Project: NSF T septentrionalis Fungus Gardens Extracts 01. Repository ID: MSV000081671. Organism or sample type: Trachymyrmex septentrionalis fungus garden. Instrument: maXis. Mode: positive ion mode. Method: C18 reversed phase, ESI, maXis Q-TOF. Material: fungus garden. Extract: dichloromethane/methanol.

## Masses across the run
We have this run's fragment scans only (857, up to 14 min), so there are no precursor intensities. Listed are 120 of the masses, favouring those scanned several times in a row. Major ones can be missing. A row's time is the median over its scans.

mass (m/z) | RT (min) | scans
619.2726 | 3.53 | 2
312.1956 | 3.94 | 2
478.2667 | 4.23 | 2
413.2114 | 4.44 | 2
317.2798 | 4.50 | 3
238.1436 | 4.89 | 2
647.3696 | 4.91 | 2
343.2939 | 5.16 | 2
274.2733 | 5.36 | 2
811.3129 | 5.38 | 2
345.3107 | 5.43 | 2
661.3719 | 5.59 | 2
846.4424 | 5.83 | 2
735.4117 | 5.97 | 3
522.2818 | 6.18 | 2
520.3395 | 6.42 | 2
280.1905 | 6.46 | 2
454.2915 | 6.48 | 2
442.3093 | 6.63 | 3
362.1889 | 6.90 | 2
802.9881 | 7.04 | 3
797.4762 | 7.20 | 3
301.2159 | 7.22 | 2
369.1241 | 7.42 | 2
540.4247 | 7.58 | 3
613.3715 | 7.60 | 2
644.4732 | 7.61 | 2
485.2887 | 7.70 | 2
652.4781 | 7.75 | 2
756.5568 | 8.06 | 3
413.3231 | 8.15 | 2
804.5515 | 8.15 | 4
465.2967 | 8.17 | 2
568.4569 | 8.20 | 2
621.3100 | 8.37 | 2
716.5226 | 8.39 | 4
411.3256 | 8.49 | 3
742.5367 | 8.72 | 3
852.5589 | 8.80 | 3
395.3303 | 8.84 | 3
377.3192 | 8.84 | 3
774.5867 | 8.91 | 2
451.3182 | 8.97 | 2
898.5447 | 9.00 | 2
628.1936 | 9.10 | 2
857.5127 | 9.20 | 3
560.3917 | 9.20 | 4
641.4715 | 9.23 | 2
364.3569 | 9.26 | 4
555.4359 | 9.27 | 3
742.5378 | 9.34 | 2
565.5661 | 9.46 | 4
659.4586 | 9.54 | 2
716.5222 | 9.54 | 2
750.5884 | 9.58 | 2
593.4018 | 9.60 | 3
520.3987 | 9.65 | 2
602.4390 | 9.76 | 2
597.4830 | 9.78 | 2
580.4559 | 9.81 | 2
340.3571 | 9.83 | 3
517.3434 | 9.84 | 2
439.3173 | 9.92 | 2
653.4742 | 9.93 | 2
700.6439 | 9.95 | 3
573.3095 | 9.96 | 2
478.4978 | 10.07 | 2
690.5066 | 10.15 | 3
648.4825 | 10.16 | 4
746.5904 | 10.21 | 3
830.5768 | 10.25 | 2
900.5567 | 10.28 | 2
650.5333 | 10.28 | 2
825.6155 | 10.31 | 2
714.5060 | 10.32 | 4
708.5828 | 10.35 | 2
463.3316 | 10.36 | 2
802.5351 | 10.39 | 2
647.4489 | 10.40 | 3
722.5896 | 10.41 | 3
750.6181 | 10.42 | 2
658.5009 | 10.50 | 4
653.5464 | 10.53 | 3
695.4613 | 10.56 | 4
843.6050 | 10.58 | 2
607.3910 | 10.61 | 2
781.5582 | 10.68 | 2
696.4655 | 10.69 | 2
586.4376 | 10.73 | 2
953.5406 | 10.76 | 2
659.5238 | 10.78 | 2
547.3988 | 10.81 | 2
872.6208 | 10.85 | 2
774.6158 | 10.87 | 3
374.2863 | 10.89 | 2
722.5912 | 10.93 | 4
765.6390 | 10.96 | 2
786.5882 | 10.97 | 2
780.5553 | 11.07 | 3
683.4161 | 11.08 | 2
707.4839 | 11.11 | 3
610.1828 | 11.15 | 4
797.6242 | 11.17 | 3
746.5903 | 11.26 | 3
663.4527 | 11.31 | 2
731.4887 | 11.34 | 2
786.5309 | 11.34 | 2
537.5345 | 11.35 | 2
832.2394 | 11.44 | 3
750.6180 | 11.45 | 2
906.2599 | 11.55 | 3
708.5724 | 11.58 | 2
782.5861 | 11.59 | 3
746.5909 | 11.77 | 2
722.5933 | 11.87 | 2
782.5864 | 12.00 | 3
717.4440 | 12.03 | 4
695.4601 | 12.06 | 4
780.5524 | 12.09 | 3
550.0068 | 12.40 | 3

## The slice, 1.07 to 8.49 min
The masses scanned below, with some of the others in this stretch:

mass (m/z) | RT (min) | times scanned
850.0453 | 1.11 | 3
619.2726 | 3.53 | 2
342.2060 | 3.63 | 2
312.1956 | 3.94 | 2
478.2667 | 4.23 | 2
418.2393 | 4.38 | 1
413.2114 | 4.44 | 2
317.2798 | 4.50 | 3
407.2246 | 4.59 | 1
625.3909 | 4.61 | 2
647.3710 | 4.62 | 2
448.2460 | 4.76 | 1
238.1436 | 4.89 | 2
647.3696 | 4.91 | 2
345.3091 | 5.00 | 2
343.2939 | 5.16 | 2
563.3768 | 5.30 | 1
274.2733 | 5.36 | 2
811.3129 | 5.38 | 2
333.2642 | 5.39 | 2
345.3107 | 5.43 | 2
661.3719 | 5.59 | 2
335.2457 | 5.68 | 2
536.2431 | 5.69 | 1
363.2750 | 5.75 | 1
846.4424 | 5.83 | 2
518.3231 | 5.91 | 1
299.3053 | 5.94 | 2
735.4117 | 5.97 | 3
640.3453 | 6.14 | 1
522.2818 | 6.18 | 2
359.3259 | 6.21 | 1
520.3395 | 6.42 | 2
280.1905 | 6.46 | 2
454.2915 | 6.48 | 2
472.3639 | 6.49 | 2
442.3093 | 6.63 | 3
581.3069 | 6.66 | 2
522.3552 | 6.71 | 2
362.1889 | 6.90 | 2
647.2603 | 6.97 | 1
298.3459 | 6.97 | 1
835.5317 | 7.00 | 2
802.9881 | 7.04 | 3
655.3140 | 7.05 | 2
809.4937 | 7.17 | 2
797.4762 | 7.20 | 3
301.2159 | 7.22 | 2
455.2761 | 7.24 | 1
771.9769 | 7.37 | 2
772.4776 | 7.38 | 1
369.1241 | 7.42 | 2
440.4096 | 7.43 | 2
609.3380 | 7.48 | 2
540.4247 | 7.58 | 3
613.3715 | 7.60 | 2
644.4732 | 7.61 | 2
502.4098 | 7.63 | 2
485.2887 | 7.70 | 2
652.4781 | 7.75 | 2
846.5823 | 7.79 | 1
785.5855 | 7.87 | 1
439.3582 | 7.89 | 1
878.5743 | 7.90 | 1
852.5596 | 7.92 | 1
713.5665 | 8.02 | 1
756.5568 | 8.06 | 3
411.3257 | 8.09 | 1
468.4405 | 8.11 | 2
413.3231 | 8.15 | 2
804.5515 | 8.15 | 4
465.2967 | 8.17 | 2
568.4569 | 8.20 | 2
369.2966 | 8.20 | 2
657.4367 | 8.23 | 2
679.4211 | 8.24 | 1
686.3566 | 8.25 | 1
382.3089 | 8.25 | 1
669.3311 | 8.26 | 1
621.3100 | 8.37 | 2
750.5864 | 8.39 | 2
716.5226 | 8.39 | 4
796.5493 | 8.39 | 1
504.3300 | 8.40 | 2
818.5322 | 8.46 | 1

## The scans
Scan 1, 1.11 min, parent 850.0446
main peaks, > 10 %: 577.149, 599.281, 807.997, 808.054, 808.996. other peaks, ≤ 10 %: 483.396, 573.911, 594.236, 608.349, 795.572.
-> Best ion formula, uncertain: C36H25KN7O10S3+. Estimated probability 0.57.
Peaks:
807.997 = C33H19KN7O10S3+ loss of C3H6

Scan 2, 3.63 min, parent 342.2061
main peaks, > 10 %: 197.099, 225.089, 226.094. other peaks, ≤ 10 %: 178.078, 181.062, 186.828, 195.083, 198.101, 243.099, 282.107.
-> Best ion formula, uncertain: C21H28NO3+. This scan alone may not settle the call.

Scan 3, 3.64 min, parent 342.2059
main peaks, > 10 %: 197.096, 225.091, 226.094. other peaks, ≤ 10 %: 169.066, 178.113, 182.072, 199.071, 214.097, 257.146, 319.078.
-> Best ion formula, uncertain: C21H28NO3+. This scan alone may not settle the call. Estimated probability 0.90.
Peaks:
197.096 = C14H13O+ loss of C7H15NO2
225.091 = C15H13O2+ loss of C6H15NO

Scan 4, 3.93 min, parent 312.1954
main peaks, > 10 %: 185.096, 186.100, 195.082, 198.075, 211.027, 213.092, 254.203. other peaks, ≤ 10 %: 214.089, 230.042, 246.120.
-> Best ion formula, uncertain: C20H26NO2+. Estimated probability 0.89.
Peaks:
185.096 = C13H13O+ loss of C7H13NO
213.092 = C14H13O2+ loss of C6H13N
254.203 = C19H26+•

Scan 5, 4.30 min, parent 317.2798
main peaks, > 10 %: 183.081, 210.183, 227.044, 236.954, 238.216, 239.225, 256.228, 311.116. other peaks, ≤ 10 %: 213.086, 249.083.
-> Tentative formulas, best first: C17H37N2O3+ 0.12.

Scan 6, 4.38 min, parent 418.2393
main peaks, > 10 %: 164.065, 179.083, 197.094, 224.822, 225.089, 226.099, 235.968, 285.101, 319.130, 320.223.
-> Best ion formula, uncertain: C27H32NO3+. This scan alone may not settle the call.

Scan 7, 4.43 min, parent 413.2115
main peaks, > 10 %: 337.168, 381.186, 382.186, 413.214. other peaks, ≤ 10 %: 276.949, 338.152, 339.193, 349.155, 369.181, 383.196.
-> Ion formula C15H30N6NaO6+; adduct and structure open. This ion alone may not settle the call.

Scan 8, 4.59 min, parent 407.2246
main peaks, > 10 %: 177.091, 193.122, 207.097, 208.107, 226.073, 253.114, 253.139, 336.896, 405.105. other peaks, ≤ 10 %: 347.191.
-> Unknown.

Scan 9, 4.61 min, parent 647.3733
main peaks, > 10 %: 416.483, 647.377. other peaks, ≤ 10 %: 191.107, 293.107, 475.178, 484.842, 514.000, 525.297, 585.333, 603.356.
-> Best ion formula, uncertain: C34H56NaO10+. This scan alone may not settle the call.

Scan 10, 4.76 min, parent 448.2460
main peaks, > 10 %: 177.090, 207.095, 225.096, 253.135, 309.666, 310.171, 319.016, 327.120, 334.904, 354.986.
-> Best ion formula, uncertain: C28H34NO4+. This scan alone may not settle the call. Some main peaks are unassigned, so the spectrum may be mixed.

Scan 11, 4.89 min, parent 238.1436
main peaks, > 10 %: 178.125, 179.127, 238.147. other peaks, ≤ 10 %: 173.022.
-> Best ion formula, uncertain: C13H20NO3+. Some main peaks are unassigned, so the spectrum may be mixed.

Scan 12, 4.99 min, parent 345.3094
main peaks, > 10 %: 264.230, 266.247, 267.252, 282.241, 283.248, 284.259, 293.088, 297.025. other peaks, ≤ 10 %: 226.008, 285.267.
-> Tentative formulas, best first: C19H41N2O3+ 0.13.

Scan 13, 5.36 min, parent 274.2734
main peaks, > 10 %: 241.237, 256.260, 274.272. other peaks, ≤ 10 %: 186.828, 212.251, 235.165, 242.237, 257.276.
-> Best ion formula, uncertain: C16H36NO2+.

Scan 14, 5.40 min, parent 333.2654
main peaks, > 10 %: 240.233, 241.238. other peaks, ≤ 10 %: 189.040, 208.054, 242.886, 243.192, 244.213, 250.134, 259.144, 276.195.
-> Tentative formulas, best first: C19H33N4O+ 0.08.

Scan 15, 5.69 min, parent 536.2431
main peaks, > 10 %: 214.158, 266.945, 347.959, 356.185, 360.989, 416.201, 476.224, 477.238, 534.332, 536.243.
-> Best ion formula, uncertain: C25H39NNaO10+. This scan alone may not settle the call. Estimated probability 0.77.
Peaks:
214.158 = C15H20N+
476.224 = C23H35NNaO8+ loss of C2H4O2
477.238 = C25H35NO8+•
536.243 = precursor

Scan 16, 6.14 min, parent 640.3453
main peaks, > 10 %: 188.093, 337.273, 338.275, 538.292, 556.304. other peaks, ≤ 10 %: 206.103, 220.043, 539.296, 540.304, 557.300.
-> C29H55NO12P+; most likely C29H54NO12P as [M+H]+. No structure assigned. Estimated probability 0.92. Class: Glycerophospholipids.
Peaks:
206.103 = C8H16NO5+
337.273 = C21H37O3+
538.292 = C28H45NO7P+
556.304 = C28H47NO8P+
Chance of each structure for C29H54NO12P [M+H]+:
44% CCCCCC=CCC=CCCCCCCCC(=O)OCC(O)COP(=O)(O)OCCNCC1(O)OCC(O)C(O)C1O
27% CCCCCC=CCC=CCCCCCCCC(=O)OC(CO)COP(=O)(O)OCCNCC1(O)OCC(O)C(O)C1O
6% Hexosyl LPE 18:2, CCCCCC=CCC=CCCCCCCCC(=O)OC(CO)COP(=O)(O)OCCNC1OC(CO)C(O)C(O)C1O
23% none of these

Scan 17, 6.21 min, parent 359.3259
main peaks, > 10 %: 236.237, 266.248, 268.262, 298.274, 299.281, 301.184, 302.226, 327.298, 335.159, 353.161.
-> Losses from the precursor: C3H9NO2 to 268.262. Tentative formulas, best first: C20H43N2O3+ 0.26.

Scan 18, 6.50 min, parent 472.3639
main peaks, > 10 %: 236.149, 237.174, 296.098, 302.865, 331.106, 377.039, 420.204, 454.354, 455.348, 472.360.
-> Best ion formula, uncertain: C26H50NO6+.

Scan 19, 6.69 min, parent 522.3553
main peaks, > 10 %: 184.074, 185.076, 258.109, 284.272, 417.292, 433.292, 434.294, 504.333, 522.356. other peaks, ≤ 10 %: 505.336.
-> Ion formula C26H53NO7P+; adduct and structure open. Estimated probability 0.91. Class: Glycerophospholipids.
Peaks:
184.074 = C5H15NO4P+
258.109 = C8H21NO6P+
522.356 = precursor

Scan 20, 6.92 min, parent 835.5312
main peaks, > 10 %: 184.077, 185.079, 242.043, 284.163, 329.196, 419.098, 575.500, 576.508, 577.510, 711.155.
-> Best ion formula, uncertain: C43H80O13P+.

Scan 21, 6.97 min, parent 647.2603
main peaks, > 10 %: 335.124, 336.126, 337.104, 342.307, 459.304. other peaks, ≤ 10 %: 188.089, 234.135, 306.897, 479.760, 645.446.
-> Best ion formula, uncertain: C38H40NaO8+. Estimated probability 0.75.
Peaks:
335.124 = C19H20NaO4+
337.104 = C18H18NaO5+

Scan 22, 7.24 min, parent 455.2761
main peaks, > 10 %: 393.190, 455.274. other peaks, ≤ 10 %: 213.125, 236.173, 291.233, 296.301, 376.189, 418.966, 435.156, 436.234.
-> Best ion formula, uncertain: C26H40NaO5+. This ion alone may not settle the call.

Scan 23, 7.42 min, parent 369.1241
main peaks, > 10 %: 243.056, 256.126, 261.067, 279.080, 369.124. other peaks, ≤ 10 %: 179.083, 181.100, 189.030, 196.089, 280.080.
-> C21H22O4P+; most likely C21H21O4P as [M+H]+. No structure assigned. Estimated probability 0.97. Class: Organic phosphoric acids and derivatives.
Peaks:
181.100 = C14H13+ loss of C7H9O4P
196.089 = C14H12O+•
261.067 = C14H14O3P+ loss of C7H8O
279.080 = C21H11O+
369.124 = precursor
Chance of each structure for C21H21O4P [M+H]+:
23% Tris(4-methylphenyl) phosphate, Cc1ccc(OP(=O)(Oc2ccc(C)cc2)Oc2ccc(C)cc2)cc1
13% Tri-o-tolyl phosphate, Cc1ccccc1OP(=O)(Oc1ccccc1C)Oc1ccccc1C
12% Tri-m-Tolyl Phosphate, Cc1cccc(OP(=O)(Oc2cccc(C)c2)Oc2cccc(C)c2)c1
52% none of these

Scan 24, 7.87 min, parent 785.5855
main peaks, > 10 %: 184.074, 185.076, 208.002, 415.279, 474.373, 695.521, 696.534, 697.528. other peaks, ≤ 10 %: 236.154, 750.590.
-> Best ion formula, uncertain: C44H83NO8P+. What was isolated is the M+1 isotope of that ion.

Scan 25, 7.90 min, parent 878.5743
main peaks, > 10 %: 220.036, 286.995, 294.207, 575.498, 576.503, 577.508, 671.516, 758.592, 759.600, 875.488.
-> Best ion formula, uncertain: C45H85NO13P+. Estimated probability 0.81.
Peaks:
220.036 = C7H11NO5P+
286.995 = C10H8O8P+
294.207 = C17H28NO3+
671.516 = C42H72O4P+
759.600 = C43H83O10+ loss of C2H2NO3P

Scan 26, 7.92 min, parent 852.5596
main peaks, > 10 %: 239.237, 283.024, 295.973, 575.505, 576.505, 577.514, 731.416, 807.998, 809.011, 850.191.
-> Best ion formula, uncertain: C43H83NO13P+. Estimated probability 0.74.
Peaks:
239.237 = C16H31O+

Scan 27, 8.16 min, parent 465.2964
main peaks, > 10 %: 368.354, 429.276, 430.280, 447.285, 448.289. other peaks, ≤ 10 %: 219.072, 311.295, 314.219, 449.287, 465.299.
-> Ion formula C28H42NaO4+; adduct and structure open. This ion alone may not settle the call. Estimated probability 0.94.
Peaks:
311.295 = C20H39O2+ loss of C8H3NaO2
447.285 = C28H40NaO3+ loss of H2O
465.299 = precursor

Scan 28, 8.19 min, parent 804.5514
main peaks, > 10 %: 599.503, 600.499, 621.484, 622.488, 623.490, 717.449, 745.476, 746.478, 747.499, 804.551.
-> A weak lead: PC 36:4, C44H80NO8P, [M+Na]+. Estimated probability 0.52.
Peaks:
600.499 = C38H66NO4+
717.449 = C39H67NaO8P+ loss of C5H13N
745.476 = C41H71NaO8P+ loss of C3H9N
804.551 = precursor

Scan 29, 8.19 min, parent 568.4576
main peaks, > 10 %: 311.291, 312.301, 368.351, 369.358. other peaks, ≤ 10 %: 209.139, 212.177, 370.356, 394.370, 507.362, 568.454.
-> C33H62NO6+; most likely C33H61NO6 as [M+H]+. No structure assigned. Estimated probability 0.81.
Peaks:
209.139 = C9H21O5+
368.351 = C23H46NO2+
394.370 = C25H48NO2+ loss of C8H14O4
568.454 = precursor
Chance of each structure for C33H61NO6 [M+H]+:
21% CCCCCCCCCCCCCCCCCC(=O)OCCN1C(C)(C)CC(OC(=O)CCC(=O)O)CC1(C)C (in silico)
79% none of these

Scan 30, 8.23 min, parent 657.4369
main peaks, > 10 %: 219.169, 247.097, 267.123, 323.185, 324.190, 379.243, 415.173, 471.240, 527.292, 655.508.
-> Best ion formula, uncertain: C39H61O8+. Estimated probability 0.57.
Peaks:
247.097 = C14H15O4+
267.123 = C14H19O5+
323.185 = C18H27O5+
415.173 = C23H27O7+
Chance of each structure for C39H60O8 [M+H]+:
20% CC(C)(C)c1cc(CCC(=O)OCC(CO)(CO)COC(=O)CCc2cc(C(C)(C)C)c(O)c(C(C)(C)C)c2)cc(C(C)(C)C)c1O
4% CC(C)(C)c1cc(CCC(=O)OCC(C)(COC(=O)CCc2cc(C(C)(C)C)c(O)c(C(C)(C)C)c2)C(O)O)cc(C(C)(C)C)c1O
76% none of these

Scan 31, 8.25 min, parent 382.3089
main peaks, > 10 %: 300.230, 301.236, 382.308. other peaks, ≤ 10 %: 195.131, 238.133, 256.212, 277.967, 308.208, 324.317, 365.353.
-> Best ion formula, uncertain: C26H40NO+. This scan alone may not settle the call.

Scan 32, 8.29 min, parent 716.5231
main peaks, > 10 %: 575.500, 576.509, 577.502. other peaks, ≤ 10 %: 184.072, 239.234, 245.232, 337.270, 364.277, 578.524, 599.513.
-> Ion formula C39H75NO8P+; adduct and structure open.

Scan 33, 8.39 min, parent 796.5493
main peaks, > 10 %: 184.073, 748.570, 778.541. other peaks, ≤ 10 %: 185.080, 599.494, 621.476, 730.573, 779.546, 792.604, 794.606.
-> C44H79NO9P+; most likely C44H78NO9P as [M+H]+. No structure assigned. Estimated probability 0.74. Class: Glycerophospholipids.
Peaks:
184.073 = C5H15NO4P+
778.541 = C44H77NO8P+ loss of H2O

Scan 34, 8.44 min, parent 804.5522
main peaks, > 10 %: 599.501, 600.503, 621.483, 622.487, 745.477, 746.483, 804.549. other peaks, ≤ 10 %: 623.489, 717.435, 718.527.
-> A weak lead: PC 36:4, C44H80NO8P, [M+Na]+. Estimated probability 0.54.
Peaks:
745.477 = C41H71NaO8P+ loss of C3H9N
746.483 = C41H72NaO8P+•
804.549 = precursor

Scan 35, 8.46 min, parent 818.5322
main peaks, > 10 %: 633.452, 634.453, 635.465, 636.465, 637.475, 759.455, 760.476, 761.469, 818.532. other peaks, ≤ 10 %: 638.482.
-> Appears at about the same time as scan 33, and together they fit one molecule, C44H78NO9P, as [M+H]+ there and [M+Na]+ here. A weak lead: PC 36:5;O, C44H78NO9P, [M+Na]+. This ion alone may not settle the call. Estimated probability 0.60.
Peaks:
633.452 = C41H61O5+
637.475 = C41H66O3P+
759.455 = C41H69NaO9P+ loss of C3H9N
761.469 = C41H71NaO9P+ loss of C3H7N
818.532 = precursor

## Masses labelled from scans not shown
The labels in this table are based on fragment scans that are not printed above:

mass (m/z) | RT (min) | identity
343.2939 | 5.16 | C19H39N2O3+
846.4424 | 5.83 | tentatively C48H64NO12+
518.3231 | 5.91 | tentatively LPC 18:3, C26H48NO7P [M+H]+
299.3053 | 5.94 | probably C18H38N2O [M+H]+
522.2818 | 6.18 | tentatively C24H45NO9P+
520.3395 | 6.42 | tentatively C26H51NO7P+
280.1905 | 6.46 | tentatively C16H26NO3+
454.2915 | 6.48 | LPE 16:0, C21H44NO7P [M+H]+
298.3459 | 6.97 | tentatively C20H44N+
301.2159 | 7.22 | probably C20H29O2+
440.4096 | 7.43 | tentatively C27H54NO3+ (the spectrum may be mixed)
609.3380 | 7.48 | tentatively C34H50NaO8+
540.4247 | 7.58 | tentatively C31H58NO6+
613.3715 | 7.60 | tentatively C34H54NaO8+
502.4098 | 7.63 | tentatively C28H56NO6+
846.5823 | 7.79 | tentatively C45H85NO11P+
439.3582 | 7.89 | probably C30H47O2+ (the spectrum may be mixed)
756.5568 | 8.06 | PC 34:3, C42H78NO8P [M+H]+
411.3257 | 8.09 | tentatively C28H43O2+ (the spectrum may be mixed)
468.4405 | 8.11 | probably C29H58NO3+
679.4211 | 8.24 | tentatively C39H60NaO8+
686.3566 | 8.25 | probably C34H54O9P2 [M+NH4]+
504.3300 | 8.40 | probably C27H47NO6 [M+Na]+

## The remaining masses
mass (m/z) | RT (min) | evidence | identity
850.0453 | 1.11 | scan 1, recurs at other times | tentatively C36H25KN7O10S3+ (perhaps background, or a peak's tail)
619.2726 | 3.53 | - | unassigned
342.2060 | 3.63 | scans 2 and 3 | tentatively C21H28NO3+
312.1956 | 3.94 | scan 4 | tentatively C20H26NO2+
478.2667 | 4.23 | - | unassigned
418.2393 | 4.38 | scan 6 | tentatively C27H32NO3+
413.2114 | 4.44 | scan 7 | probably C15H30N6NaO6+
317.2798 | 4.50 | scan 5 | unassigned
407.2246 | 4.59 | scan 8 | unassigned
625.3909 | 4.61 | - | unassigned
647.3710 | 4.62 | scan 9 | tentatively C34H56NaO10+
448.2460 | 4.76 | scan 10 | tentatively C28H34NO4+ (the spectrum may be mixed)
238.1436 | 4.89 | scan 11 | tentatively C13H20NO3+ (the spectrum may be mixed)
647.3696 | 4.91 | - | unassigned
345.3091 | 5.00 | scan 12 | unassigned
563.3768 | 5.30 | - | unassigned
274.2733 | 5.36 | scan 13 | tentatively C16H36NO2+
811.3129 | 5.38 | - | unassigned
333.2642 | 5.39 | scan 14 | unassigned
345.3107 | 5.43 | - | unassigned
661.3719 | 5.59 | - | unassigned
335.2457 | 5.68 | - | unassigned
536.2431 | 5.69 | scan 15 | tentatively C25H39NNaO10+
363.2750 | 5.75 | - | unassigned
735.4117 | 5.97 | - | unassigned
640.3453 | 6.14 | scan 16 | probably C29H54NO12P [M+H]+
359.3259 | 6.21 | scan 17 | unassigned
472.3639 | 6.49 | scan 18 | tentatively C26H50NO6+
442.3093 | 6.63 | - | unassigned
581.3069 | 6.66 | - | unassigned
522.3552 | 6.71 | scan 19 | C26H53NO7P+
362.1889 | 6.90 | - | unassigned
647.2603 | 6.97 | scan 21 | tentatively C38H40NaO8+
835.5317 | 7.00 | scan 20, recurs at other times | tentatively C43H80O13P+ (perhaps background, or a peak's tail)
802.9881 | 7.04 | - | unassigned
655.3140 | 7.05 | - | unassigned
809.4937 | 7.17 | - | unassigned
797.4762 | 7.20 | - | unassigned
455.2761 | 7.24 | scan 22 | tentatively C26H40NaO5+
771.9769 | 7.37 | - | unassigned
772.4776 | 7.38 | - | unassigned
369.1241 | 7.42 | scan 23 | probably C21H21O4P [M+H]+
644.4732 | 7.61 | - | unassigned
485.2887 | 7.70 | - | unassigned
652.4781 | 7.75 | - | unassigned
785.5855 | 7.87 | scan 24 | perhaps an isotope peak of C44H83NO8P+
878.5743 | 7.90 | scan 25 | tentatively C45H85NO13P+
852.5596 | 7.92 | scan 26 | tentatively C43H83NO13P+
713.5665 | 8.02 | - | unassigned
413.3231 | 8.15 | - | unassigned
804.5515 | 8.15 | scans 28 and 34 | tentatively PC 36:4, C44H80NO8P [M+Na]+
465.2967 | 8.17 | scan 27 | probably C28H42NaO4+
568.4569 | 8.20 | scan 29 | probably C33H61NO6 [M+H]+
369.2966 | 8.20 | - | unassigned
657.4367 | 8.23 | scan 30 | tentatively C39H61O8+
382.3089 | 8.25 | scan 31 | tentatively C26H40NO+
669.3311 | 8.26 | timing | probably [M+H]+ of the molecule that gives 686.3566 (C34H54O9P2)
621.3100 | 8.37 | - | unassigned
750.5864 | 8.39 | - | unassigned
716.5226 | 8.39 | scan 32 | probably C39H75NO8P+
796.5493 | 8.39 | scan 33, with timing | probably [M+H]+ of the molecule that gives 818.5322 (tentatively PC 36:5;O)
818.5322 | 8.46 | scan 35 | tentatively PC 36:5;O, C44H78NO9P [M+Na]+

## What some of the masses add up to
- At 8.25 min, 2 masses probably come from one molecule, C34H54O9P2: 686.3566 [M+NH4]+ and 669.3311 [M+H]+.
- At 8.46 min, 2 masses probably come from one molecule, tentatively PC 36:5;O (C44H78NO9P): 818.5322 [M+Na]+ and 796.5493 [M+H]+.